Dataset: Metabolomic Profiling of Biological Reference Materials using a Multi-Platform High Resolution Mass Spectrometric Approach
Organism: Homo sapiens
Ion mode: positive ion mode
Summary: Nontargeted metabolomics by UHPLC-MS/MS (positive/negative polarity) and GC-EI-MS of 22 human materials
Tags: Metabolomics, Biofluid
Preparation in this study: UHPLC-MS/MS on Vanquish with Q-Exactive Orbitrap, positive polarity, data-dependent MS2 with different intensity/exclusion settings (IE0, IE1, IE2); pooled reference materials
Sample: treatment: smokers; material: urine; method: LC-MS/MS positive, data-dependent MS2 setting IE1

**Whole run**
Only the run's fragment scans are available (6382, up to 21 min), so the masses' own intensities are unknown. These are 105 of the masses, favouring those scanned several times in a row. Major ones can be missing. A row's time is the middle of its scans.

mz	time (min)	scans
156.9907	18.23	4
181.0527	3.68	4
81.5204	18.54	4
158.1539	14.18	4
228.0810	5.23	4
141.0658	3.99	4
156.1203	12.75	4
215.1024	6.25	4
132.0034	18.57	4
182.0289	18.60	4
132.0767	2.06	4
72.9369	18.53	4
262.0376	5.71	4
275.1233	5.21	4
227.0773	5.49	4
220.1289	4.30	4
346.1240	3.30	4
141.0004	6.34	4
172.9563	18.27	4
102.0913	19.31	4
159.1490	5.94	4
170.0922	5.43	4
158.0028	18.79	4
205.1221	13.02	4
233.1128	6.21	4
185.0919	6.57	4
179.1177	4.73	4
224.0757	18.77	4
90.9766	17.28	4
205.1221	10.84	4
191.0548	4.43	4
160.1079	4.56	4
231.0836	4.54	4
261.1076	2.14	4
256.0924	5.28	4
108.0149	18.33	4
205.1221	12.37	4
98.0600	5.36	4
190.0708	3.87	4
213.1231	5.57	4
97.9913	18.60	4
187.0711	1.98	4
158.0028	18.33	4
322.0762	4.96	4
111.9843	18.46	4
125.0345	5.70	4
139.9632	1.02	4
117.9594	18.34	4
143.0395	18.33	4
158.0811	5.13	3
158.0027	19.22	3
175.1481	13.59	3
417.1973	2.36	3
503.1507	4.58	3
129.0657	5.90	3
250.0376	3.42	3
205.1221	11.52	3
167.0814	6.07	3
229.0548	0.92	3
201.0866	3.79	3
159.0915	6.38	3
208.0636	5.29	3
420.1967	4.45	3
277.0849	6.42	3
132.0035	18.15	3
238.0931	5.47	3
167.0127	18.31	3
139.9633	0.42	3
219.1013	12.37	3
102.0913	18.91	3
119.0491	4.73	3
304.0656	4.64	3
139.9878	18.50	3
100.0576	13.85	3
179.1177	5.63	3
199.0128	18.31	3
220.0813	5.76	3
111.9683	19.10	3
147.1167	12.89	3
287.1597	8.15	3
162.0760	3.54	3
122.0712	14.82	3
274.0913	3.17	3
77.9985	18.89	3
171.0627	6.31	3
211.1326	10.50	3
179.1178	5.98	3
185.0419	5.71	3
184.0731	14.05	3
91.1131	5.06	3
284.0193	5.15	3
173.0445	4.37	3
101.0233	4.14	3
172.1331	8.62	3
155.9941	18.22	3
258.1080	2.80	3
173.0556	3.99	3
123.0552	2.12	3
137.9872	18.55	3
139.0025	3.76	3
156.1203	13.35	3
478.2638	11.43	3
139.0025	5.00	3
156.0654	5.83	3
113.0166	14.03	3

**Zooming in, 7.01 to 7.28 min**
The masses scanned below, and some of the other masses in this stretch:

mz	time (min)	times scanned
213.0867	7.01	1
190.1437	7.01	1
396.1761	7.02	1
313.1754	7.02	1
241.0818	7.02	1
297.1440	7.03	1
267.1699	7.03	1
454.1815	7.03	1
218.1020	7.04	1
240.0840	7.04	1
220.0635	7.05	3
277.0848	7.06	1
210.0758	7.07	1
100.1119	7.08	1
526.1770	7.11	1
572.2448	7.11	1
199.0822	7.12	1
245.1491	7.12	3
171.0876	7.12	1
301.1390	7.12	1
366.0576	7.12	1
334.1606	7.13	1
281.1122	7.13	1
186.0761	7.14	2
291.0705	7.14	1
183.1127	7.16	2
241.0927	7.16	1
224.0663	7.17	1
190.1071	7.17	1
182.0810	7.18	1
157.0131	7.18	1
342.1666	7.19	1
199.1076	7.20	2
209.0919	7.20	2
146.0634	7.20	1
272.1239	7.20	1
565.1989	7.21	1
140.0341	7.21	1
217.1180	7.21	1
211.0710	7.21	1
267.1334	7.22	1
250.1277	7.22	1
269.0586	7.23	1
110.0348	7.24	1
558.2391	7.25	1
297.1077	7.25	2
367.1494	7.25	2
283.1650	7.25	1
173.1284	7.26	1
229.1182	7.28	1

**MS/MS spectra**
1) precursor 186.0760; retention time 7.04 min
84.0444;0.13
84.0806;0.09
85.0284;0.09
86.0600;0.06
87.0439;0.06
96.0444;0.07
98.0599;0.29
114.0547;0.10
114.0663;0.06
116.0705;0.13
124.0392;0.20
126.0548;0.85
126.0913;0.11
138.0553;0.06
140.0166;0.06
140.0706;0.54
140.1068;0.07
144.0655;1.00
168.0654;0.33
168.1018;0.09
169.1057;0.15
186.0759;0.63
Composition C8H12NO4+; not identified further.
Peak formulas, by exact mass: 84.0444 = C4H6NO+; 84.0806 = C5H10N+; 85.0284 = C4H5O2+; 86.0600 = C4H8NO+; 87.0439 = C4H7O2+ (loss of C4H5NO2); 96.0444 = C5H6NO+ (loss of C3H6O3); 98.0599 = C5H8NO+ (loss of C3H4O3); 114.0547 = C5H8NO2+ (loss of C3H4O2); 116.0705 = C5H10NO2+ (loss of C3H2O2); 124.0392 = C6H6NO2+ (loss of C2H6O2); 126.0548 = C6H8NO2+ (loss of C2H4O2); 138.0553 = C7H8NO2+ (loss of CH4O2); 140.0706 = C7H10NO2+ (loss of CH2O2); 144.0655 = C6H10NO3+ (loss of C2H2O); 168.0654 = C8H10NO3+ (loss of H2O); 186.0759 = precursor

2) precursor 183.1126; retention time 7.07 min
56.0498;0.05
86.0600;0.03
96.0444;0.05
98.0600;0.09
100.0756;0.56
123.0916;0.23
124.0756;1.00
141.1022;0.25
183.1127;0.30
Composition C9H15N2O2+; not identified further.
Peak formulas, by exact mass: 56.0498 = C3H6N+; 96.0444 = C5H6NO+ (loss of C4H9NO); 98.0600 = C5H8NO+ (loss of C4H7NO); 100.0756 = C5H10NO+ (loss of C4H5NO); 123.0916 = C7H11N2+ (loss of C2H4O2); 124.0756 = C7H10NO+ (loss of C2H5NO); 141.1022 = C7H13N2O+ (loss of C2H2O); 183.1127 = precursor

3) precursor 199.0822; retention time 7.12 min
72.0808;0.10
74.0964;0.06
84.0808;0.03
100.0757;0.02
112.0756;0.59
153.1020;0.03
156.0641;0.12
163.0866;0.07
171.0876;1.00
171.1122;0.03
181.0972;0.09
Likely formula C7H10N4O3 ([M+H]+, ion C7H11N4O3+). Class: Diazines.
Ranked candidates for C7H10N4O3 [M+H]+: 6-Amino-5-(N-methylformylamino)-1-methyluracil, CN(C=O)c1c(N)n(C)c(=O)[nH]c1=O (0.22); other (0.78)
Peak formulas, by exact mass: 72.0808 = C4H10N+; 112.0756 = C6H10NO+ (loss of CHN3O2); 156.0641 = C5H8N4O2+•; 171.0876 = C6H11N4O2+ (loss of CO)

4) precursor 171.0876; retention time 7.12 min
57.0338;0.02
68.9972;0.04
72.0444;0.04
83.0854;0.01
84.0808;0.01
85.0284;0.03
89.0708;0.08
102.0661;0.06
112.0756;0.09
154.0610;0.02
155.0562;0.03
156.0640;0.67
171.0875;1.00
Composition C6H11N4O2+; not identified further. Possibly formed in the source.
Peak formulas, by exact mass: 68.9972 = C3HO2+; 72.0444 = C3H6NO+ (loss of C3H5N3O); 85.0284 = C4H5O2+ (loss of C2H6N4); 89.0708 = C3H9N2O+ (loss of C3H2N2O); 102.0661 = C3H8N3O+ (loss of C3H3NO); 155.0562 = C5H7N4O2+ (loss of CH4); 156.0640 = C5H8N4O2+•; 171.0875 = precursor

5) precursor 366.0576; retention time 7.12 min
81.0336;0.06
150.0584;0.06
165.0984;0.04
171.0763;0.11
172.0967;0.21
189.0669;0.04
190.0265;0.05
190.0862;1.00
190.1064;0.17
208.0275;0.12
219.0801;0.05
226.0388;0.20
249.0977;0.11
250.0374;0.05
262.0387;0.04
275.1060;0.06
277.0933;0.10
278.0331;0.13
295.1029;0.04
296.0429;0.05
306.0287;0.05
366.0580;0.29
Fragments with one fitting formula: 172.0967 C8H14NO3+, 81.0336 C5H5O+. No formula scored well. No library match.

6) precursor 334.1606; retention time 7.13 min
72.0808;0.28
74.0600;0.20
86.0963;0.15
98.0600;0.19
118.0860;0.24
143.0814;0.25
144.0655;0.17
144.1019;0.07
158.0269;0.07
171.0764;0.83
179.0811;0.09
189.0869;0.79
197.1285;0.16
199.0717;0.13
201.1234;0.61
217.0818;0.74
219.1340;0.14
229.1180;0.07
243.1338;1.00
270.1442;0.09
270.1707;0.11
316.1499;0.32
Likely formula C13H23N3O7 ([M+H]+, ion C13H24N3O7+).
Ranked candidates for C13H23N3O7 [M+H]+: Asp-Thr-Val, CC(C)C(NC(=O)C(NC(=O)C(N)CC(=O)O)C(C)O)C(=O)O (0.21); other (0.79)
Peak formulas, by exact mass: 72.0808 = C4H10N+; 74.0600 = C3H8NO+; 86.0963 = C5H12N+; 98.0600 = C5H8NO+; 118.0860 = C5H12NO2+; 143.0814 = C6H11N2O2+; 144.0655 = C6H10NO3+; 144.1019 = C7H14NO2+; 171.0764 = C7H11N2O3+; 179.0811 = C9H11N2O2+; 189.0869 = C7H13N2O4+; 197.1285 = C10H17N2O2+; 199.0717 = C8H11N2O4+; 201.1234 = C9H17N2O3+; 217.0818 = C8H13N2O5+; 219.1340 = C9H19N2O4+; 229.1180 = C10H17N2O4+; 243.1338 = C11H19N2O4+ (loss of C2H5NO3); 270.1442 = C12H20N3O4+ (loss of CH2O2 + H2O); 316.1499 = C13H22N3O6+ (loss of H2O)

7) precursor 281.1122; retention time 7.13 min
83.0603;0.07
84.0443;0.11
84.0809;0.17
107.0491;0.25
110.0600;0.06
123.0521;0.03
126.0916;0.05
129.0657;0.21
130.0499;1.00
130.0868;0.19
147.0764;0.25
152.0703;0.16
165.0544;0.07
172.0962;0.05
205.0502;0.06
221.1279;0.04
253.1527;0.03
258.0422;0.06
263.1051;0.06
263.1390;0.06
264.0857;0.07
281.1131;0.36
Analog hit: Phenylacetylglutamine | N=C(O)CCC(N=C(O)Cc1ccccc1)C(=O)O | [M+H]+ | delta +15.9949 | +O. Ion C13H17N2O5+, neutral C13H16N2O5. The scaffold is a hypothesis.
Peak formulas, by exact mass: 83.0603 = C4H7N2+; 84.0443 = C4H6NO+; 84.0809 = C5H10N+; 107.0491 = C7H7O+; 129.0657 = C5H9N2O2+; 130.0499 = C5H8NO3+; 147.0764 = C5H11N2O3+; 152.0703 = C8H10NO2+; 264.0857 = C13H14NO5+ (loss of NH3); 281.1131 = precursor

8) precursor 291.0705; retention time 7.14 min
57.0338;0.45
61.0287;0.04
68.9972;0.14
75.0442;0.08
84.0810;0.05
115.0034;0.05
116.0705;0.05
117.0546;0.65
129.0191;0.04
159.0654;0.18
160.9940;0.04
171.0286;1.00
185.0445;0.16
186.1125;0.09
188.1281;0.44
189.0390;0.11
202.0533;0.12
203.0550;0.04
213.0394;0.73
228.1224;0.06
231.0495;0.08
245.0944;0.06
Best ion formula, uncertain: C11H15O9+.
Peak formulas, by exact mass: 57.0338 = C3H5O+; 68.9972 = C3HO2+; 75.0442 = C3H7O2+; 115.0034 = C4H3O4+; 117.0546 = C5H9O3+; 159.0654 = C7H11O4+; 171.0286 = C7H7O5+; 185.0445 = C8H9O5+; 189.0390 = C7H9O6+; 213.0394 = C9H9O6+ (loss of C2H6O3); 231.0495 = C9H11O7+ (loss of C2H4O2)

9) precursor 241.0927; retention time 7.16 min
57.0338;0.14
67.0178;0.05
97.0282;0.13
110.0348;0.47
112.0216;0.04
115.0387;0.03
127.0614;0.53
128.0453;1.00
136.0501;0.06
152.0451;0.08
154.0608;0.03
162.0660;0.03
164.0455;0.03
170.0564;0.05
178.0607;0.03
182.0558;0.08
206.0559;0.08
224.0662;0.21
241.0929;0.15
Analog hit: Acadesine | N=C(O)c1ncn(C2OC(CO)C(O)C2O)c1N | [M+H]+ | delta -18.0106 | -H2O. That gives C9H13N4O4+. The scaffold is a hypothesis.
Peak formulas, by exact mass: 57.0338 = C3H5O+; 67.0178 = C4H3O+; 97.0282 = C5H5O2+; 110.0348 = C4H4N3O+; 115.0387 = C5H7O3+; 127.0614 = C4H7N4O+; 128.0453 = C4H6N3O2+; 136.0501 = C6H6N3O+; 152.0451 = C6H6N3O2+ (loss of C3H7NO2); 170.0564 = C6H8N3O3+ (loss of C3H5NO); 206.0559 = C9H8N3O3+ (loss of H2O + NH3); 224.0662 = C9H10N3O4+ (loss of NH3); 241.0929 = precursor

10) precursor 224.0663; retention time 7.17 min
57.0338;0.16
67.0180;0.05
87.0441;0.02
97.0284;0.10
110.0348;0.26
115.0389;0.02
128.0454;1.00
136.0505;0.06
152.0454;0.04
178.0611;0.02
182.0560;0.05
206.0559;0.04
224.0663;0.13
Composition C9H10N3O4+; not identified further.
Peak formulas, by exact mass: 57.0338 = C3H5O+; 67.0180 = C4H3O+; 97.0284 = C5H5O2+; 110.0348 = C4H4N3O+; 128.0454 = C4H6N3O2+ (loss of C5H4O2); 136.0505 = C6H6N3O+ (loss of C3H4O3); 182.0560 = C7H8N3O3+ (loss of C2H2O); 224.0663 = precursor

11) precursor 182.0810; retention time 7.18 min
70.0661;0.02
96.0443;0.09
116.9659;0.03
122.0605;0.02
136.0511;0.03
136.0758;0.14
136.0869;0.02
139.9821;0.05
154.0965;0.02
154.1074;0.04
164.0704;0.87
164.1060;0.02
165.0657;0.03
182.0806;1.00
Composition C9H12NO3+; not identified further.
Peak formulas, by exact mass: 96.0443 = C5H6NO+ (loss of C4H6O2); 136.0758 = C8H10NO+ (loss of CH2O2); 164.0704 = C9H10NO2+ (loss of H2O); 182.0806 = precursor

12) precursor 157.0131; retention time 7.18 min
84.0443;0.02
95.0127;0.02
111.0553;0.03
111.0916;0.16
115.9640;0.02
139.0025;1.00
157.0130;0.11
Likely formula C6H4O5 ([M+H]+, ion C6H5O5+).
Ranked candidates for C6H4O5 [M+H]+: 2,5-Furandicarboxylic acid, O=C(O)c1ccc(C(=O)O)o1 (0.20); 2-hydroxy-6-oxopyran-4-carboxylic acid, O=C(O)c1cc(O)oc(=O)c1 (0.05); furo[2,3-d][1,3]dioxole-5-carboxylic acid, O=C(O)c1cc2c(o1)OCO2 (0.03); other (0.72)

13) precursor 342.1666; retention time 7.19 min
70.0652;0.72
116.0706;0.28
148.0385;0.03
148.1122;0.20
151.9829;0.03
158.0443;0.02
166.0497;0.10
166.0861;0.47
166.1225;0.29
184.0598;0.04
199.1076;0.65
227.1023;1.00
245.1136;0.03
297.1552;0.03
[M+H]+ of C15H23N3O6; a weak lead is Pro-Glu-Pro, O=C(O)CCC(NC(=O)C1CCCN1)C(=O)N1CCCC1C(=O)O or something close to it.
Peak formulas, by exact mass: 70.0652 = C4H8N+; 116.0706 = C5H10NO2+; 148.1122 = C10H14N+; 166.0497 = C8H8NO3+; 166.0861 = C9H12NO2+; 166.1225 = C10H16NO+; 199.1076 = C9H15N2O3+; 227.1023 = C10H15N2O4+

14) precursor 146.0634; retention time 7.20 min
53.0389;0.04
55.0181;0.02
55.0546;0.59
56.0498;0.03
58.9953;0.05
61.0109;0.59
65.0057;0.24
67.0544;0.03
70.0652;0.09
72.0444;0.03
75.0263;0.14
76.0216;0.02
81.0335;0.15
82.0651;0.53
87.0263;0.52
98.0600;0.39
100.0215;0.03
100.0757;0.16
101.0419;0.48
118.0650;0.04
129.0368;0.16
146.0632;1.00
Composition C6H12NOS+; not identified further. Class: Sulfoxides.
Peak formulas, by exact mass: 53.0389 = C4H5+ (loss of C2H7NOS); 55.0546 = C4H7+ (loss of C2H5NOS); 56.0498 = C3H6N+ (loss of C3H6OS); 58.9953 = C2H3S+ (loss of C4H9NO); 61.0109 = C2H5S+ (loss of C4H7NO); 65.0057 = CH5OS+ (loss of C5H7N); 67.0544 = C5H7+ (loss of CH5NOS); 70.0652 = C4H8N+ (loss of C2H4OS); 72.0444 = C3H6NO+ (loss of C3H6S); 75.0263 = C3H7S+ (loss of C3H5NO); 81.0335 = C5H5O+; 82.0651 = C5H8N+ (loss of CH4OS); 87.0263 = C4H7S+ (loss of C2H5NO); 98.0600 = C5H8NO+ (loss of CH4S); 100.0215 = C4H6NS+ (loss of C2H6O); 100.0757 = C5H10NO+ (loss of CH2S); 101.0419 = C5H9S+ (loss of CH3NO); 129.0368 = C6H9OS+ (loss of NH3); 146.0632 = precursor

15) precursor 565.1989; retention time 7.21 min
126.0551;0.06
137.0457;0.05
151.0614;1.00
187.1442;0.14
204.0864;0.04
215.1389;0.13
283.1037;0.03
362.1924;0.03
Fragments with one fitting formula: 151.0614 C6H7N4O+, 137.0457 C5H5N4O+, 126.0551 C6H8NO2+. Ranked ion formulas (unconfirmed): C21H33N4O14+ 0.11. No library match.

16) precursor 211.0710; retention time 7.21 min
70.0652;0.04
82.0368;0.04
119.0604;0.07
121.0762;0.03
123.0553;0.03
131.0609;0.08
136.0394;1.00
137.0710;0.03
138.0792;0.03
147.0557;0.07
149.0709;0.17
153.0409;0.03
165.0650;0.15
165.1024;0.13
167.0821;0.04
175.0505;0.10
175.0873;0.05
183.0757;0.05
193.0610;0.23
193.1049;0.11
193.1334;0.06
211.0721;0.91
Likely formula C9H10N2O4 ([M+H]+, ion C9H11N2O4+).
Peak formulas, by exact mass: 70.0652 = C4H8N+; 119.0604 = C7H7N2+ (loss of C2H4O4); 131.0609 = C8H7N2+ (loss of CH4O4); 136.0394 = C7H6NO2+ (loss of C2H5NO2); 147.0557 = C8H7N2O+ (loss of CH2O2 + H2O); 149.0709 = C8H9N2O+ (loss of CH2O3); 165.0650 = C8H9N2O2+ (loss of CH2O2); 175.0505 = C9H7N2O2+ (loss of 2 H2O); 183.0757 = C8H11N2O3+ (loss of CO); 193.0610 = C9H9N2O3+ (loss of H2O); 211.0721 = precursor

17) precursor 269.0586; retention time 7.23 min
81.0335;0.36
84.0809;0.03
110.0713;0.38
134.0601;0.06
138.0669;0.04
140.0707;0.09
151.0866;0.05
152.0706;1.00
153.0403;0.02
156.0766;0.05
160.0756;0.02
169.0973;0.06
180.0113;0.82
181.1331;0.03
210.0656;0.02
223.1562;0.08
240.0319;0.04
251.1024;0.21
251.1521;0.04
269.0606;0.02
Best ion formula, uncertain: C11H13N2O4S+.
Peak formulas, by exact mass: 81.0335 = C5H5O+; 134.0601 = C8H8NO+; 140.0707 = C7H10NO2+; 151.0866 = C8H11N2O+; 152.0706 = C8H10NO2+; 169.0973 = C8H13N2O2+ (loss of C3O2S); 180.0113 = C8H6NO2S+ (loss of C3H7NO2); 269.0606 = precursor

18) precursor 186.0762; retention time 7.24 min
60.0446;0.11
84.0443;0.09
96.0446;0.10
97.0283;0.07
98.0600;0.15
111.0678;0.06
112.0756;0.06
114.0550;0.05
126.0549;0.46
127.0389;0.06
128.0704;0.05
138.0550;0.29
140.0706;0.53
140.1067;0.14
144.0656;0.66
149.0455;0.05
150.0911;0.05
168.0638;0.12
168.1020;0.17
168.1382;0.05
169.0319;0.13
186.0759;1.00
Composition C8H12NO4+; not identified further. This scan alone may not settle the call.
Peak formulas, by exact mass: 60.0446 = C2H6NO+; 84.0443 = C4H6NO+; 96.0446 = C5H6NO+ (loss of C3H6O3); 97.0283 = C5H5O2+ (loss of C3H7NO2); 98.0600 = C5H8NO+ (loss of C3H4O3); 112.0756 = C6H10NO+ (loss of C2H2O3); 114.0550 = C5H8NO2+ (loss of C3H4O2); 126.0549 = C6H8NO2+ (loss of C2H4O2); 127.0389 = C6H7O3+ (loss of C2H5NO); 128.0704 = C6H10NO2+ (loss of C2H2O2); 138.0550 = C7H8NO2+ (loss of CH4O2); 140.0706 = C7H10NO2+ (loss of CH2O2); 144.0656 = C6H10NO3+ (loss of C2H2O); 186.0759 = precursor

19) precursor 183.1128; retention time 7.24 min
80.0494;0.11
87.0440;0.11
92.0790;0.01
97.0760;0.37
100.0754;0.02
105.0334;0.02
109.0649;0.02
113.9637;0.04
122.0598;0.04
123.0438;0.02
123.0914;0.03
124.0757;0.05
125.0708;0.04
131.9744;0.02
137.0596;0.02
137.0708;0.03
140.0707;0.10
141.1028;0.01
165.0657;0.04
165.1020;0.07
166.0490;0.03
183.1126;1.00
Composition C9H15N2O2+; not identified further.
Peak formulas, by exact mass: 80.0494 = C5H6N+; 87.0440 = C4H7O2+ (loss of C5H8N2); 97.0760 = C5H9N2+ (loss of C4H6O2); 100.0754 = C5H10NO+ (loss of C4H5NO); 105.0334 = C7H5O+; 109.0649 = C7H9O+ (loss of C2H6N2O); 122.0598 = C7H8NO+ (loss of C2H7NO); 123.0438 = C7H7O2+ (loss of C2H8N2); 123.0914 = C7H11N2+ (loss of C2H4O2); 124.0757 = C7H10NO+ (loss of C2H5NO); 125.0708 = C6H9N2O+ (loss of C3H6O); 137.0596 = C8H9O2+ (loss of CH6N2); 137.0708 = C7H9N2O+ (loss of C2H6O); 140.0707 = C7H10NO2+ (loss of C2H5N); 165.1020 = C9H13N2O+ (loss of H2O); 183.1126 = precursor

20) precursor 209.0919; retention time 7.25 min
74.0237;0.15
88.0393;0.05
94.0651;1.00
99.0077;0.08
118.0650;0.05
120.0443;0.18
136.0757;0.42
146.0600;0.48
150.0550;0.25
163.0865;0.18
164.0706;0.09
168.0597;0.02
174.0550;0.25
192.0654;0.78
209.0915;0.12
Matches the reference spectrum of Kynurenine. Formula C10H12N2O3, ion [M+H]+, structure Nc1ccccc1C(=O)CC(N)C(=O)O. (Organooxygen compounds).
Peak formulas, by exact mass: 74.0237 = C2H4NO2+; 88.0393 = C3H6NO2+; 94.0651 = C6H8N+ (*c1ccccc1N); 99.0077 = C4H3O3+; 118.0650 = C8H8N+ (loss of C2H5NO3); 120.0443 = C7H6NO+ (*C(=O)c1ccccc1N); 136.0757 = C8H10NO+ (*CC(=O)c1ccccc1N); 146.0600 = C9H8NO+ (loss of CH5NO2); 150.0550 = C8H8NO2+ (loss of C2H5NO); 163.0865 = C9H11N2O+ (loss of CH2O2); 164.0706 = C9H10NO2+ (loss of CH3NO); 174.0550 = C10H8NO2+ (loss of H2O + NH3); 192.0654 = C10H10NO3+ (loss of NH3); 209.0915 = precursor

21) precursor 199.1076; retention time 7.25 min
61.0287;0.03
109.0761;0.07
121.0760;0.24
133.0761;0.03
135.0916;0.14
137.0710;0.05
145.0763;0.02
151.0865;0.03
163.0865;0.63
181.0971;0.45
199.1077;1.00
Composition C9H15N2O3+; not identified further.
Peak formulas, by exact mass: 61.0287 = C2H5O2+; 109.0761 = C6H9N2+ (loss of C3H6O3); 121.0760 = C7H9N2+ (loss of C2H6O3); 133.0761 = C8H9N2+; 135.0916 = C8H11N2+ (loss of CH2O2 + H2O); 137.0710 = C7H9N2O+ (loss of C2H6O2); 151.0865 = C8H11N2O+ (loss of CH4O2); 163.0865 = C9H11N2O+ (loss of 2 H2O); 181.0971 = C9H13N2O2+ (loss of H2O); 199.1077 = precursor

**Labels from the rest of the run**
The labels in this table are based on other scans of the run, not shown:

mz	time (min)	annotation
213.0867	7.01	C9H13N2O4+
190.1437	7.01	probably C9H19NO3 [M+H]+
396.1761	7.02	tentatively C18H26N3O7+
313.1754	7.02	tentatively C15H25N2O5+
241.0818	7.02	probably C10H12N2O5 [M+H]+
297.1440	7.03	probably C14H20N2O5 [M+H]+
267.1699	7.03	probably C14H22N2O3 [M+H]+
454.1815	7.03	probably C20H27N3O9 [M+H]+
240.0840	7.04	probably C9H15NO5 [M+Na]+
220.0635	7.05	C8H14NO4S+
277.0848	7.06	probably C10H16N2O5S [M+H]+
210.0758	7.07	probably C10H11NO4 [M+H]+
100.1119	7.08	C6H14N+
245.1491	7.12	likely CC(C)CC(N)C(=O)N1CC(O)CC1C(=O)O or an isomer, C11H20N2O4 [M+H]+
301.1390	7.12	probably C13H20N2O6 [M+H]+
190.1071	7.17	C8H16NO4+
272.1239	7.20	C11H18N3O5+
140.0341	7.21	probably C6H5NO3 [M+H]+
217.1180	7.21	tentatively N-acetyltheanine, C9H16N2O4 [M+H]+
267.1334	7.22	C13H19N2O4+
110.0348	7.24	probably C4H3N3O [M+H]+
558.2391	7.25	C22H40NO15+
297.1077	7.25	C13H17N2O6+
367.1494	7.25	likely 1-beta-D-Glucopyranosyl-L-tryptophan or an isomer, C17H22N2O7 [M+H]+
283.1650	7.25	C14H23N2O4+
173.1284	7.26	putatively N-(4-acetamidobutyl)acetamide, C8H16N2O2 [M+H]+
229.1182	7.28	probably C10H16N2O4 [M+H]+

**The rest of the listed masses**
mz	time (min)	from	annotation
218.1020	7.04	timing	probably [M+H]+ of the molecule that gives 240.0840 (C9H15NO5)
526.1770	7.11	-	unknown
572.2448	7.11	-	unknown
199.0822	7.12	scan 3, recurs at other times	probably C7H10N4O3 [M+H]+ (perhaps background, or a peak's tail)
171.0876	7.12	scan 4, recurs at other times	C6H11N4O2+ (perhaps background, or a peak's tail)
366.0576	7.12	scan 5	unknown
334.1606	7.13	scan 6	probably C13H23N3O7 [M+H]+
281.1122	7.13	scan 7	probably C13H16N2O5 [M+H]+
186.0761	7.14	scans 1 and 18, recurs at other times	C8H12NO4+ (perhaps background, or a peak's tail)
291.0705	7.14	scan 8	tentatively C11H15O9+
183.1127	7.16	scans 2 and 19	C9H15N2O2+
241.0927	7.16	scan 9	C9H13N4O4+
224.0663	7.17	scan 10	C9H10N3O4+
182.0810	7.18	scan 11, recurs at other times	C9H12NO3+ (perhaps background, or a peak's tail)
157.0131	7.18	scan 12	probably C6H4O5 [M+H]+
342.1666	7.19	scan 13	tentatively Pro-Glu-Pro or an isomer, C15H23N3O6 [M+H]+
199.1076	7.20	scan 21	C9H15N2O3+
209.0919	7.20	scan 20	putatively Kynurenine, C10H12N2O3 [M+H]+
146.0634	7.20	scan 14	C6H12NOS+
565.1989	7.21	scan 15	unknown
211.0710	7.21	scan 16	probably C9H10N2O4 [M+H]+
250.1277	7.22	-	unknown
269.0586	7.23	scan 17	tentatively C11H13N2O4S+

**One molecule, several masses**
- At 7.04 min, 2 masses probably come from one molecule, C9H15NO5: 240.0840 [M+Na]+ and 218.1020 [M+H]+.